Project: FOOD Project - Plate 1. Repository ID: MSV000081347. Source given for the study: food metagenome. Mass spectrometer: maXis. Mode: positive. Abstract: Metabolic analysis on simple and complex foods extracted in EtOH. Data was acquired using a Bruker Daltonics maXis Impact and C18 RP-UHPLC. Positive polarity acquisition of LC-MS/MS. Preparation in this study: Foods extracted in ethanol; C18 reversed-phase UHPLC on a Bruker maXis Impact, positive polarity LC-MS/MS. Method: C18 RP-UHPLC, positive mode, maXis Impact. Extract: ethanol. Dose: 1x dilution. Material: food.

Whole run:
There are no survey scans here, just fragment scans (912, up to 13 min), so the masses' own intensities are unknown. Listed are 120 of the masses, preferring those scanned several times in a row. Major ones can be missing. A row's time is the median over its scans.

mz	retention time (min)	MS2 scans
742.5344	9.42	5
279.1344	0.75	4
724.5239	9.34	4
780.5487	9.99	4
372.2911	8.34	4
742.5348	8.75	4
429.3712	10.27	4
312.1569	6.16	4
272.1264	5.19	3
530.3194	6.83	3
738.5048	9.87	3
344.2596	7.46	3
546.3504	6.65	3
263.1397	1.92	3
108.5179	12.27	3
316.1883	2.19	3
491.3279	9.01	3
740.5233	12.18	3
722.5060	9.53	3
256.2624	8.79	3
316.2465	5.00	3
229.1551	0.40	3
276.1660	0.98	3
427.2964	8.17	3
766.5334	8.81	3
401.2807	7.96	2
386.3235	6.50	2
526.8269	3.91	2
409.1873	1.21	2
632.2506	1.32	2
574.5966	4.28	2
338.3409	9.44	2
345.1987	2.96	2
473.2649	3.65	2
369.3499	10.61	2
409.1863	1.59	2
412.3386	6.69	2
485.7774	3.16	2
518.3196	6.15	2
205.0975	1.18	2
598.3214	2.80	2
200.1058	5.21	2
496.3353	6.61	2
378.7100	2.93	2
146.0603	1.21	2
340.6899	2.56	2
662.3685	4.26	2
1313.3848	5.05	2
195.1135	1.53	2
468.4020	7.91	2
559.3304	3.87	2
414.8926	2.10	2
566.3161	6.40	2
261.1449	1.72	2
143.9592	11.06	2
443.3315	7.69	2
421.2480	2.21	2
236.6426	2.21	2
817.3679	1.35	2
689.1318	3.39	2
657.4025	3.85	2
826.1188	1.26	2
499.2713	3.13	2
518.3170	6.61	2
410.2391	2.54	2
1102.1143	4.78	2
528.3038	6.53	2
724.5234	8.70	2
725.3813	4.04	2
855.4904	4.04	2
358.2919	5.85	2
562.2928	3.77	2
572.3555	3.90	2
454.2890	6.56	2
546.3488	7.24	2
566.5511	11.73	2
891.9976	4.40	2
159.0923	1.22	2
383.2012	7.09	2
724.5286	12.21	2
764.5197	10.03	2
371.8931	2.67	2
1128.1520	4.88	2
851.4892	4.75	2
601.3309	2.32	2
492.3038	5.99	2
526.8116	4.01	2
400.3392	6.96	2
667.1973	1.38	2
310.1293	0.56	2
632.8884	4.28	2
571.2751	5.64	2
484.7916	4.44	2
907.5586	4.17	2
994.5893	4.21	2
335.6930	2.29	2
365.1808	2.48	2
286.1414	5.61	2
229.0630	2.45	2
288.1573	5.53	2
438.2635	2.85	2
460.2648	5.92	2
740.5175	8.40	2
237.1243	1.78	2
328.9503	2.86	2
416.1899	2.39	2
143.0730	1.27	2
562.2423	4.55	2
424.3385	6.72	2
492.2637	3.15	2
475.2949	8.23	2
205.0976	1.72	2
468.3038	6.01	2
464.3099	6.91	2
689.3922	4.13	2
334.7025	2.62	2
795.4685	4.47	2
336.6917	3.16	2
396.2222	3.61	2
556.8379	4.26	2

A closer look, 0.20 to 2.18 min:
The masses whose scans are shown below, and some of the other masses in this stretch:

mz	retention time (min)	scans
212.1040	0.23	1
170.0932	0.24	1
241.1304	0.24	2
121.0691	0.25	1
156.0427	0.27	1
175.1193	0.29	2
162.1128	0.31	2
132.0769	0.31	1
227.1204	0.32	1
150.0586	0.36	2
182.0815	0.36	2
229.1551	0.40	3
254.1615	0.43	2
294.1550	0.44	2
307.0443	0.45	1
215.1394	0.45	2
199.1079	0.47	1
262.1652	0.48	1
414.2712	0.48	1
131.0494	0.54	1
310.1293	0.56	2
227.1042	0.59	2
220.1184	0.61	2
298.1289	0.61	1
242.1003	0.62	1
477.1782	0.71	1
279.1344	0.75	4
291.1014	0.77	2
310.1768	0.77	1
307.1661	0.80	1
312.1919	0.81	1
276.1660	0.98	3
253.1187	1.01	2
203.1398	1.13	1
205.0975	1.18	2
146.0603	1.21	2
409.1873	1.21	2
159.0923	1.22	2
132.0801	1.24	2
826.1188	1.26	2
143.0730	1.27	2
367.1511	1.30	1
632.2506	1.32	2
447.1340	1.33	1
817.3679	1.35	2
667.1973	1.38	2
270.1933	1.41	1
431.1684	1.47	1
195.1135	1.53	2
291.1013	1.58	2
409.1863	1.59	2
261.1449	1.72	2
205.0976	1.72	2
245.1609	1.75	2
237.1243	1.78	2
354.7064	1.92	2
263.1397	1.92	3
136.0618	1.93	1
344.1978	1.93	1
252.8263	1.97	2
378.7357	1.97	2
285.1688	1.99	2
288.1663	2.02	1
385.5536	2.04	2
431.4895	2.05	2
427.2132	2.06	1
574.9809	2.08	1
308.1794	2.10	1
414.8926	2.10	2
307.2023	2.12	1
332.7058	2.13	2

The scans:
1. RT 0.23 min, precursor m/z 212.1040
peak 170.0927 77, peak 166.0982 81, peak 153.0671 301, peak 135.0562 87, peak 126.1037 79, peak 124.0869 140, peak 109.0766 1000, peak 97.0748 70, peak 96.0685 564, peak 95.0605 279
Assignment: [M+H]+ of C9H13N3O3, probably N-Acetyl-3-methylhistidine, CC(=O)NC(Cc1cncn1C)C(=O)O. Confidence 0.78.
Peak assignments: 166.0982 = C8H12N3O+; 135.0562 = C7H7N2O+; 124.0869 = C6H10N3+; 109.0766 = C6H9N2+; 95.0605 = C5H7N2+ (*Cc1cncn1C)
Candidates for C9H13N3O3 [M+H]+, with the chance of each: 0.78 N-Acetyl-3-methylhistidine, CC(=O)NC(Cc1cncn1C)C(=O)O; 0.03 N-Acetyl-1-methyl-histidine, CC(=O)NC(Cc1cn(C)cn1)C(=O)O; 0.19 something else

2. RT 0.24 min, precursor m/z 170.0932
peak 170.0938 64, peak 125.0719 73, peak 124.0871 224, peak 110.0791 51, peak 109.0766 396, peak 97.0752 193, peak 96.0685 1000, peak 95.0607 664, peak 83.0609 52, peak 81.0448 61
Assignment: The ion is C7H12N3O2+. Confidence 0.92.
Peak assignments: 125.0719 = C6H9N2O+; 124.0871 = C6H10N3+; 109.0766 = C6H9N2+; 97.0752 = C5H9N2+; 95.0607 = C5H7N2+; 83.0609 = C4H7N2+; 81.0448 = C4H5N2+

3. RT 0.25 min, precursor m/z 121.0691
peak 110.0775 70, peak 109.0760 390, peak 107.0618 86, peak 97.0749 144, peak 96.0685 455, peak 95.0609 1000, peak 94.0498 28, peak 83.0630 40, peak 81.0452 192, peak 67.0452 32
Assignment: No annotation.

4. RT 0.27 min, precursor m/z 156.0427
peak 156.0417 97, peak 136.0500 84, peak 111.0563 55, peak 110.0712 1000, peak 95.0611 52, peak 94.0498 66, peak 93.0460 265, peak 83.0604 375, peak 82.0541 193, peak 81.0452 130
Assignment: Low-mass fragments fit 81.0452 C4H5N2+.

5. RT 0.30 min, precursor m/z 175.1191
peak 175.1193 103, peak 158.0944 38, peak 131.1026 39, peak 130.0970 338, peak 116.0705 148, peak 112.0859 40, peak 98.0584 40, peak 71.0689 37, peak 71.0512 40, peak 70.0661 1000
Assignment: [M+H]+ of C6H14N4O2, probably Arginine, NC(N)=NCCCC(N)C(=O)O. Confidence 0.85. Likely class: Carboxylic acids and derivatives.
Peak assignments: 175.1193 = C6H15N4O2+ precursor; 130.0970 = C5H12N3O+; 116.0705 = C5H10NO2+ (*CCCC(N)C(=O)O); 98.0584 = C5H8NO+; 70.0661 = C4H8N+
Candidates for C6H14N4O2 [M+H]+, with the chance of each: 0.85 Arginine, NC(N)=NCCCC(N)C(=O)O; 0.15 something else

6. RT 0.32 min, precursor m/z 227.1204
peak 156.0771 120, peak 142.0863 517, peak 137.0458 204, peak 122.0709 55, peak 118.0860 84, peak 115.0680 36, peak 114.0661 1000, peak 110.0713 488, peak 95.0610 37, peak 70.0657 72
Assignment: The ion at 114.0661 would be the monomer if this is a proton-bound dimer. Low-mass fragments fit 70.0657 C4H8N+.

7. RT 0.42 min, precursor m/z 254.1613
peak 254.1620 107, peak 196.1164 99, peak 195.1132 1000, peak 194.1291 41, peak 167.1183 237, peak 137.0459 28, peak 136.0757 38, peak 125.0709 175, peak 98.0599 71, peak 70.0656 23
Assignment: [M+H]+ of C11H19N5O2; a weak lead is Verpacamide A, NC(N)=NCCCC1NC(=O)C2CCCN2C1=O or something close to it. Confidence 0.68.
Peak assignments: 254.1620 = C11H20N5O2+ precursor; 195.1132 = C10H15N2O2+; 194.1291 = C10H16N3O+; 167.1183 = C9H15N2O+; 125.0709 = C6H9N2O+; 98.0599 = C5H8NO+

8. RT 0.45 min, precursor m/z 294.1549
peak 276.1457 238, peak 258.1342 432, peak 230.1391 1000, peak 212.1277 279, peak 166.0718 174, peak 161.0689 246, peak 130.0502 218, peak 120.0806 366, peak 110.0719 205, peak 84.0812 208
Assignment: [M+H]+ of C12H23NO7; a weak lead is CC(C)CC(NC(C=O)C(O)C(O)C(O)CO)C(=O)O or something close to it. Confidence 0.67.
Peak assignments: 276.1457 = C12H22NO6+; 258.1342 = C12H20NO5+; 230.1391 = C11H20NO4+; 212.1277 = C11H18NO3+; 166.0718 = C5H12NO5+; 130.0502 = C5H8NO3+; 120.0806 = C8H10N+; 84.0812 = C5H10N+
Candidates for C12H23NO7 [M+H]+, with the chance of each: 0.43 CC(C)CC(NC(C=O)C(O)C(O)C(O)CO)C(=O)O; 0.04 CC(C)CC(NCC(=O)C(O)C(O)C(O)CO)C(=O)O; 0.03 CC(C)(C)C(N)C(=O)OCC(=O)C(O)C(O)C(O)CO; 0.50 something else

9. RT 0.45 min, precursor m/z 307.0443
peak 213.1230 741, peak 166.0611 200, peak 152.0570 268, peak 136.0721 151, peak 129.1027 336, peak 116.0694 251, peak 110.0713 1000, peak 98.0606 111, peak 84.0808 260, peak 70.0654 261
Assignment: Low-mass fragments fit 116.0694 C5H10NO2+, 84.0808 C5H10N+, 70.0654 C4H8N+.

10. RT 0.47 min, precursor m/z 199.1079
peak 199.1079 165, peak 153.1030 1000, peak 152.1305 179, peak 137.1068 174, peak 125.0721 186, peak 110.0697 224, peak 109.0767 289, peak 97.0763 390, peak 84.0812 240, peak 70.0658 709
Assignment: Tentative composition C9H15N2O3+. Confidence 0.65.
Peak assignments: 199.1079 = C9H15N2O3+ precursor; 153.1030 = C8H13N2O+; 137.1068 = C8H13N2+; 125.0721 = C6H9N2O+; 109.0767 = C6H9N2+; 97.0763 = C5H9N2+; 84.0812 = C5H10N+; 70.0658 = C4H8N+

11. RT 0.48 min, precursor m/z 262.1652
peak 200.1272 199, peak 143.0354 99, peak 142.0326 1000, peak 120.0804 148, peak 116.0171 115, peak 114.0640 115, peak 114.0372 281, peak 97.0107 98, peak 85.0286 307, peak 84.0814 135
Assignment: Tentative composition C12H24NO5+. A better scan would help confirm this. Some main peaks are unassigned, so the spectrum may be mixed.

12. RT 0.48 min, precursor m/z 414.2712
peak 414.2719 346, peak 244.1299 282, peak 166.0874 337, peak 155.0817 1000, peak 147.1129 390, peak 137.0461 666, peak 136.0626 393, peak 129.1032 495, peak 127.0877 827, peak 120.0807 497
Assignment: Ranked ion formulas (unconfirmed): C24H36N3O3+, score 0.10. Low-mass fragments fit 129.1032 C6H13N2O+, 127.0877 C6H11N2O+.

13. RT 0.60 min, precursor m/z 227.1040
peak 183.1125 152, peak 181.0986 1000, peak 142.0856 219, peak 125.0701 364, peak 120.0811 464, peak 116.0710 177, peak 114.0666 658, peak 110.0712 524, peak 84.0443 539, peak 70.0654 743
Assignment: Likely formula C10H14N2O4 ([M+H]+, ion C10H15N2O4+). Confidence 0.78. Likely class: Carboxylic acids and derivatives.
Peak assignments: 183.1125 = C9H15N2O2+; 142.0856 = C7H12NO2+; 125.0701 = C6H9N2O+; 120.0811 = C8H10N+; 84.0443 = C4H6NO+; 70.0654 = C4H8N+

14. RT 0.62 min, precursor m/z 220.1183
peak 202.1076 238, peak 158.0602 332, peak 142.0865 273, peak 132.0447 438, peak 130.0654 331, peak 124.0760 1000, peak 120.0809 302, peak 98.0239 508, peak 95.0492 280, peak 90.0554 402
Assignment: [M+H]+ of C9H17NO5, probably pantothenic acid, CC(C)(CO)C(O)C(=O)NCCC(=O)O. Confidence 0.81.
Peak assignments: 202.1076 = C9H16NO4+; 142.0865 = C7H12NO2+; 132.0447 = C8H6NO+; 130.0654 = C9H8N+; 124.0760 = C7H10NO+; 120.0809 = C8H10N+; 98.0239 = C4H4NO2+; 95.0492 = C6H7O+; 90.0554 = C3H8NO2+
Candidates for C9H17NO5 [M+H]+, with the chance of each: 0.81 pantothenic acid, CC(C)(CO)C(O)C(=O)NCCC(=O)O; 0.03 3-[(3,5-dihydroxy-3-methylpentanoyl)amino]propanoic acid, CC(O)(CCO)CC(=O)NCCC(=O)O; 0.16 something else

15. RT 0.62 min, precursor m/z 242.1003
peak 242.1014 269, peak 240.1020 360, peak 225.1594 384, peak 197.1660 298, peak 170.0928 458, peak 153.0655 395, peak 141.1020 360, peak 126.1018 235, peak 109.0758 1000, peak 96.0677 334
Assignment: Appears at about the same time as scan 14, and together they fit one molecule, C9H17NO5, as [M+H]+ there and [M+Na]+ here. The ion is then C9H17NNaO5+.

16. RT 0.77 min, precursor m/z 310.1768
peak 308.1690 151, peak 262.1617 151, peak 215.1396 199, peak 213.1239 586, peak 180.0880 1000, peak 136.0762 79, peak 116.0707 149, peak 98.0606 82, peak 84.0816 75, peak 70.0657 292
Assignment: [M+H]+ of C15H23N3O4; a weak lead is Pro-Pro-Pro, O=C(O)C1CCCN1C(=O)C1CCCN1C(=O)C1CCCN1 or something close to it. Confidence 0.65. Likely class: Polypeptides.
Peak assignments: 215.1396 = C10H19N2O3+; 213.1239 = C10H17N2O3+; 136.0762 = C8H10NO+; 116.0707 = C5H10NO2+; 98.0606 = C5H8NO+; 84.0816 = C5H10N+; 70.0657 = C4H8N+

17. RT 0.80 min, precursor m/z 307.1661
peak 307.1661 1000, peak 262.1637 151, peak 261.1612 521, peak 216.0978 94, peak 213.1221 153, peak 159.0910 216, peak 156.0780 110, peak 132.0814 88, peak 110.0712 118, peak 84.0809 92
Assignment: Ranked ion formulas (unconfirmed): C13H27N2O4S+, score 0.36. Neutral losses: CH2O2 to 261.1612. Low-mass fragments fit 84.0809 C5H10N+.

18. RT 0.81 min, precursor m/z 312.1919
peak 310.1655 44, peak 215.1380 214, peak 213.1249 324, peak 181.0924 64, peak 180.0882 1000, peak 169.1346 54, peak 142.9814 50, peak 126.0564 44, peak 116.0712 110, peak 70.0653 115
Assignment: Tentative composition C15H26N3O4+. A better scan would help confirm this. Confidence 0.52.
Peak assignments: 215.1380 = C10H19N2O3+; 116.0712 = C5H10NO2+; 70.0653 = C4H8N+
Candidates for C15H25N3O4 [M+H]+, with the chance of each: 0.45 Val-pro-pro, CC(C)C(N)C(=O)N1CCCC1C(=O)N1CCCC1C(=O)O; 0.55 something else

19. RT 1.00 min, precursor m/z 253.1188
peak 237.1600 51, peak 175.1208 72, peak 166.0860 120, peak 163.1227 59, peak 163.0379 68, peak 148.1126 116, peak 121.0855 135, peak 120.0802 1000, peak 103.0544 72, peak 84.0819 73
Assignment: [M+H]+ of C12H16N2O4; a weak lead is Ser-phe, NC(CO)C(=O)NC(Cc1ccccc1)C(=O)O or something close to it. Confidence 0.67.
Peak assignments: 175.1208 = C11H15N2+; 166.0860 = C9H12NO2+; 163.1227 = C10H15N2+; 163.0379 = C9H7O3+; 148.1126 = C10H14N+; 120.0802 = C8H10N+; 103.0544 = C8H7+; 84.0819 = C5H10N+
Candidates for C12H16N2O4 [M+H]+, with the chance of each: 0.39 Ser-phe, NC(CO)C(=O)NC(Cc1ccccc1)C(=O)O; 0.03 H-Phe-Ser-OH, NC(Cc1ccccc1)C(=O)NC(CO)C(=O)O; 0.58 something else

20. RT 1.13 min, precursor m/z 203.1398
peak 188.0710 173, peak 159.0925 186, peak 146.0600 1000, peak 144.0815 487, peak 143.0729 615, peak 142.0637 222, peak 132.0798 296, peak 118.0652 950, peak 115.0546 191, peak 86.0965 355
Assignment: The ion is C9H19N2O3+. Some main peaks are unassigned, so the spectrum may be mixed.

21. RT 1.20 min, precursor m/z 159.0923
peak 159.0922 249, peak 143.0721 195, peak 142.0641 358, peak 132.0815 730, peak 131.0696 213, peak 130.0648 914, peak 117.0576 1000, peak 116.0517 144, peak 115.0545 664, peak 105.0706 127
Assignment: The ion is C10H11N2+. Confidence 0.91.
Peak assignments: 159.0922 = C10H11N2+ precursor; 142.0641 = C10H8N+; 132.0815 = C9H10N+; 130.0648 = C9H8N+; 115.0545 = C9H7+; 105.0706 = C8H9+

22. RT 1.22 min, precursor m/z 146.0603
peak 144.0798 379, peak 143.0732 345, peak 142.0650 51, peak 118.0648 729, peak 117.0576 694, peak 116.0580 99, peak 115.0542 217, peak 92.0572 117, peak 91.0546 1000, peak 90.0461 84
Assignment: The ion is C9H8NO+. A better scan would help confirm this. Confidence 0.98.
Peak assignments: 118.0648 = C8H8N+; 91.0546 = C7H7+

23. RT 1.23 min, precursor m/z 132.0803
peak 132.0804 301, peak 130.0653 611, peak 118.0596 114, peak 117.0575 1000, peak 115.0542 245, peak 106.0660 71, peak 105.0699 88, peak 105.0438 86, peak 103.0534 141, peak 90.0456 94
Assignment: The ion is C9H10N+. Confidence 1.00.
Peak assignments: 132.0804 = C9H10N+ precursor; 115.0542 = C9H7+; 106.0660 = C7H8N+; 105.0699 = C8H9+; 103.0534 = C8H7+

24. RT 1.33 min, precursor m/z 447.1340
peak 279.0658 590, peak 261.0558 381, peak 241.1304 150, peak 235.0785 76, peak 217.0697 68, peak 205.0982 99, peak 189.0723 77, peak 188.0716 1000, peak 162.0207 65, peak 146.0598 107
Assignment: Ranked ion formulas (unconfirmed): C16H23N4O11+, score 0.19.

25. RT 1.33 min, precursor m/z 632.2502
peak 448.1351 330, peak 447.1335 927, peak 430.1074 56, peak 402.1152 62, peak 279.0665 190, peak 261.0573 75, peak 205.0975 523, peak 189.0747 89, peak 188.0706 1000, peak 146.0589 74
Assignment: Ranked ion formulas (unconfirmed): C28H42NO15+, score 0.25.

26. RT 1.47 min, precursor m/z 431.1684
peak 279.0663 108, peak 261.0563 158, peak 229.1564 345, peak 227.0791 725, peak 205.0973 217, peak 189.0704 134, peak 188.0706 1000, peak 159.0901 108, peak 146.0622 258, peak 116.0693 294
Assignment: Tentative composition C22H24N4NaO4+. Confidence 0.76.
Peak assignments: 261.0563 = C9H10N4NaO4+; 188.0706 = C11H10NO2+; 116.0693 = C5H10NO2+

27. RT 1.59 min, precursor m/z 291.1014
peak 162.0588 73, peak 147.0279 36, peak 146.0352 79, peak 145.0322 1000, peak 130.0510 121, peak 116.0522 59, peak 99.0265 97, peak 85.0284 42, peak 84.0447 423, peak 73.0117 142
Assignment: [M+H]+ of C11H18N2O5S; best candidate, uncertain: CC=CSCC(NC(=O)CCC(N)C(=O)O)C(=O)O. Confidence 0.54.
Peak assignments: 162.0588 = C6H12NO2S+; 145.0322 = C6H9O2S+; 116.0522 = C5H10NS+; 99.0265 = C5H7S+; 85.0284 = C4H5O2+; 84.0447 = C4H6NO+; 73.0117 = C3H5S+
Candidates for C11H18N2O5S [M+H]+, with the chance of each: 0.54 CC=CSCC(NC(=O)CCC(N)C(=O)O)C(=O)O; 0.46 something else

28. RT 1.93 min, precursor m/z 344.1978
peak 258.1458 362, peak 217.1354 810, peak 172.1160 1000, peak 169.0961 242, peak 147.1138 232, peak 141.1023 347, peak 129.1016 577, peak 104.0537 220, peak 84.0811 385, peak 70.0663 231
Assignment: Ranked ion formulas (unconfirmed): C16H30N3O3S+, score 0.20. Low-mass fragments fit 84.0811 C5H10N+, 70.0663 C4H8N+.

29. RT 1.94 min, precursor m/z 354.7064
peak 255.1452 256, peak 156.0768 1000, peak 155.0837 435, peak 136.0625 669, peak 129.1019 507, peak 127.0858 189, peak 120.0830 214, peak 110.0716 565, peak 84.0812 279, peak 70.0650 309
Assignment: Low-mass fragments fit 84.0812 C5H10N+, 70.0650 C4H8N+.

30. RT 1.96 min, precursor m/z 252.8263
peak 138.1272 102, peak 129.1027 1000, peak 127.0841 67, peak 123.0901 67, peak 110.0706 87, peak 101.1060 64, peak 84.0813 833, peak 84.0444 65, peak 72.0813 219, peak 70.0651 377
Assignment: Not annotated.

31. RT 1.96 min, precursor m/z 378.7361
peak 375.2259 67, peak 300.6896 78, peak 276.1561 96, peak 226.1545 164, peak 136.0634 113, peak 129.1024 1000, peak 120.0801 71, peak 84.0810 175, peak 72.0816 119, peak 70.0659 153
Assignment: Low-mass fragments fit 84.0810 C5H10N+, 72.0816 C4H10N+, 70.0659 C4H8N+.

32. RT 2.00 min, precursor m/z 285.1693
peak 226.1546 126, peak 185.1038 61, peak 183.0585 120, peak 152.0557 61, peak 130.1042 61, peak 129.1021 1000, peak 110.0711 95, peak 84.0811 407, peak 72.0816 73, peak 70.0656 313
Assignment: Low-mass fragments fit 84.0811 C5H10N+, 72.0816 C4H10N+, 70.0656 C4H8N+.

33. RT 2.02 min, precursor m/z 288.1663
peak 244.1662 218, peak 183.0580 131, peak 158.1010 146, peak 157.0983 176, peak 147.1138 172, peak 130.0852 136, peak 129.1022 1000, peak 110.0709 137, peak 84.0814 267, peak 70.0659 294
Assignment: Low-mass fragments fit 84.0814 C5H10N+, 70.0659 C4H8N+.

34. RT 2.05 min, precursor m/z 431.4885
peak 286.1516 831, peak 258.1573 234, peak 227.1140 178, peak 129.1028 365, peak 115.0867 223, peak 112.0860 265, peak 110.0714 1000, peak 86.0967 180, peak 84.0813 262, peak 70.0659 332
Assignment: Low-mass fragments fit 115.0867 C5H11N2O+, 86.0967 C5H12N+, 84.0813 C5H10N+, 70.0659 C4H8N+.

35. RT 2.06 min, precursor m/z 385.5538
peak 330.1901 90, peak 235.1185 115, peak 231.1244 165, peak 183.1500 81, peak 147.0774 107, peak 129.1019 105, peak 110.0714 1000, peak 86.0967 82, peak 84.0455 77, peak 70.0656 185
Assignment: Low-mass fragments fit 86.0967 C5H12N+, 84.0455 C4H6NO+, 70.0656 C4H8N+.

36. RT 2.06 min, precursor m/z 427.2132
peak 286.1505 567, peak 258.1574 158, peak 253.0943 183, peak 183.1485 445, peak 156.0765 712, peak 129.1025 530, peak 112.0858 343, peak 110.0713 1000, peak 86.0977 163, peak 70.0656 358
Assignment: Low-mass fragments fit 86.0977 C5H12N+, 70.0656 C4H8N+.

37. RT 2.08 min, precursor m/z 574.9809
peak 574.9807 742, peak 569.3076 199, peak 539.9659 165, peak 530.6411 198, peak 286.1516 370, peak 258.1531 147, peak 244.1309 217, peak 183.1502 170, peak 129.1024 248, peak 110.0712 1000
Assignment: Unknown.

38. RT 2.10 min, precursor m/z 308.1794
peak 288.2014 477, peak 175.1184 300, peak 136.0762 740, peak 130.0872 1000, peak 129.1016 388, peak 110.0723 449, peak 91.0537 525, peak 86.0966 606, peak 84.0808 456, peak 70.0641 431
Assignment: Low-mass fragments fit 130.0872 C6H12NO2+, 86.0966 C5H12N+, 84.0808 C5H10N+, 70.0641 C4H8N+.

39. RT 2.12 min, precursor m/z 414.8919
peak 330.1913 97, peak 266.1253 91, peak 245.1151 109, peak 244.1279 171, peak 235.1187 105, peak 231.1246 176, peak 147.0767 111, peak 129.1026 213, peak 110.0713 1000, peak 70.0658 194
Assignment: Low-mass fragments fit 70.0658 C4H8N+.

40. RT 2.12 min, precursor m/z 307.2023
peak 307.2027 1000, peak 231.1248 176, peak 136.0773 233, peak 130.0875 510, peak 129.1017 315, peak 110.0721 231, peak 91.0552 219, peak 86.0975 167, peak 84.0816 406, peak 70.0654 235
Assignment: Tentative composition C17H27N2O3+. This spectrum alone may not be enough to confirm it. Confidence 0.55.
Peak assignments: 307.2027 = C17H27N2O3+ precursor; 129.1017 = C6H13N2O+; 91.0552 = C7H7+; 86.0975 = C5H12N+; 84.0816 = C5H10N+; 70.0654 = C4H8N+

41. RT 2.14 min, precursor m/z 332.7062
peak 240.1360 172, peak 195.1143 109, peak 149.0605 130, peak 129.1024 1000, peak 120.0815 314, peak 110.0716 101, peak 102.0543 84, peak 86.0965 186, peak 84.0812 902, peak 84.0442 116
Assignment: Low-mass fragments fit 102.0543 C4H8NO2+, 86.0965 C5H12N+, 84.0812 C5H10N+.

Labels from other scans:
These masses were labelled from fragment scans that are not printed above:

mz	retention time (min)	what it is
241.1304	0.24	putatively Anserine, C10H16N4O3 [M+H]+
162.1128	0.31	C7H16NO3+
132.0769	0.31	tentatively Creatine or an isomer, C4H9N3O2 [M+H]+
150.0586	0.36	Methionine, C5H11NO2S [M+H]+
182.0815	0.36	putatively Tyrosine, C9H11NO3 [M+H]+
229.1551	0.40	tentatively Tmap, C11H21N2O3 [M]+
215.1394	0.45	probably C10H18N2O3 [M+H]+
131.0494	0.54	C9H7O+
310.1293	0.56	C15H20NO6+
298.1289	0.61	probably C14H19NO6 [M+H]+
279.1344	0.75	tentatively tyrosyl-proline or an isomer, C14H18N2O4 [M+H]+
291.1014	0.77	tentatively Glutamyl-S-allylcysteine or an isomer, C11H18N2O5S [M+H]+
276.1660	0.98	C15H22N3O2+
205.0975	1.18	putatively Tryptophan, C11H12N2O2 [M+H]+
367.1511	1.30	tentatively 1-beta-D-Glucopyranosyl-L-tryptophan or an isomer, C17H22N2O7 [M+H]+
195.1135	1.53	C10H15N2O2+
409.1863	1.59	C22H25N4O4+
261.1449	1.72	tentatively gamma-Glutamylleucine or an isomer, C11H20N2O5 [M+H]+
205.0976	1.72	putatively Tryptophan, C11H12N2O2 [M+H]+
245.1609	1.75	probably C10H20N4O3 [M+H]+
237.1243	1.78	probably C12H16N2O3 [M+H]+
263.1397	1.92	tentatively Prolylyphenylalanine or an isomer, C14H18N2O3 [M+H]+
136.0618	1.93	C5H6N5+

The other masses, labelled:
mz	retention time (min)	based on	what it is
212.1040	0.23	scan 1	likely N-Acetyl-3-methylhistidine, C9H13N3O3 [M+H]+
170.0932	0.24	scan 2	C7H12N3O2+
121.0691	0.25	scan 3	unassigned
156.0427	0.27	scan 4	unassigned
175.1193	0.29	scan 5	likely Arginine, C6H14N4O2 [M+H]+
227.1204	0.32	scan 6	unassigned
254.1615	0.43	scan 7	tentatively Verpacamide A or an isomer, C11H19N5O2 [M+H]+
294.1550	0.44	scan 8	tentatively CC(C)CC(NC(C=O)C(O)C(O)C(O)CO)C(=O)O or an isomer, C12H23NO7 [M+H]+
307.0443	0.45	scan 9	unassigned
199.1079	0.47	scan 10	tentatively C9H15N2O3+
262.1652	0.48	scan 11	tentatively C12H24NO5+ (the spectrum may be mixed)
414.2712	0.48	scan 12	unassigned
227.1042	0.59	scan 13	probably C10H14N2O4 [M+H]+
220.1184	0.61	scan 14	likely pantothenic acid, C9H17NO5 [M+H]+
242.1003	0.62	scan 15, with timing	probably [M+Na]+ of the molecule that gives 220.1184 (likely pantothenic acid)
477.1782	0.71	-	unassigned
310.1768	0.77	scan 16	tentatively Pro-Pro-Pro or an isomer, C15H23N3O4 [M+H]+
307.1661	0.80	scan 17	unassigned
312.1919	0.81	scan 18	tentatively C15H26N3O4+
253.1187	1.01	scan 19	tentatively Ser-phe or an isomer, C12H16N2O4 [M+H]+
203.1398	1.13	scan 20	probably C9H19N2O3+ (the spectrum may be mixed)
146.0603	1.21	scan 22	probably C9H8NO+
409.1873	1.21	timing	probably [2M+H]+ of the molecule that gives 205.0975 (putatively Tryptophan)
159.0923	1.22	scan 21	C10H11N2+
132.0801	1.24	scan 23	C9H10N+
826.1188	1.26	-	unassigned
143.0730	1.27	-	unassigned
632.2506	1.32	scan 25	unassigned
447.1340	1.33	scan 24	unassigned
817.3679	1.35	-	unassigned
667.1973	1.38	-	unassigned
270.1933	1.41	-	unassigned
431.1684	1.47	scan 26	tentatively C22H24N4NaO4+
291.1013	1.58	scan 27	tentatively CC=CSCC(NC(=O)CCC(N)C(=O)O)C(=O)O, C11H18N2O5S [M+H]+
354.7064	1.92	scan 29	unassigned
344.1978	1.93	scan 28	unassigned
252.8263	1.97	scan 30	unassigned
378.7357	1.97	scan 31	unassigned
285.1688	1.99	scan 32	unassigned
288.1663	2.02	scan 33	unassigned
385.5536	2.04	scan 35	unassigned
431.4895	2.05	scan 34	unassigned
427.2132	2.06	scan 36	unassigned
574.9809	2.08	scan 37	unassigned
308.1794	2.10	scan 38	unassigned
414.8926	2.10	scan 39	unassigned
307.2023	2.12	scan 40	tentatively C17H27N2O3+
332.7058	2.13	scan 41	unassigned

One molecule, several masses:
- At 0.61 min, 2 masses probably come from one molecule, likely pantothenic acid (C9H17NO5): 220.1184 [M+H]+ and 242.1003 [M+Na]+.
- At 1.18 min, 2 masses probably come from one molecule, putatively Tryptophan (C11H12N2O2): 205.0975 [M+H]+ and 409.1873 [2M+H]+.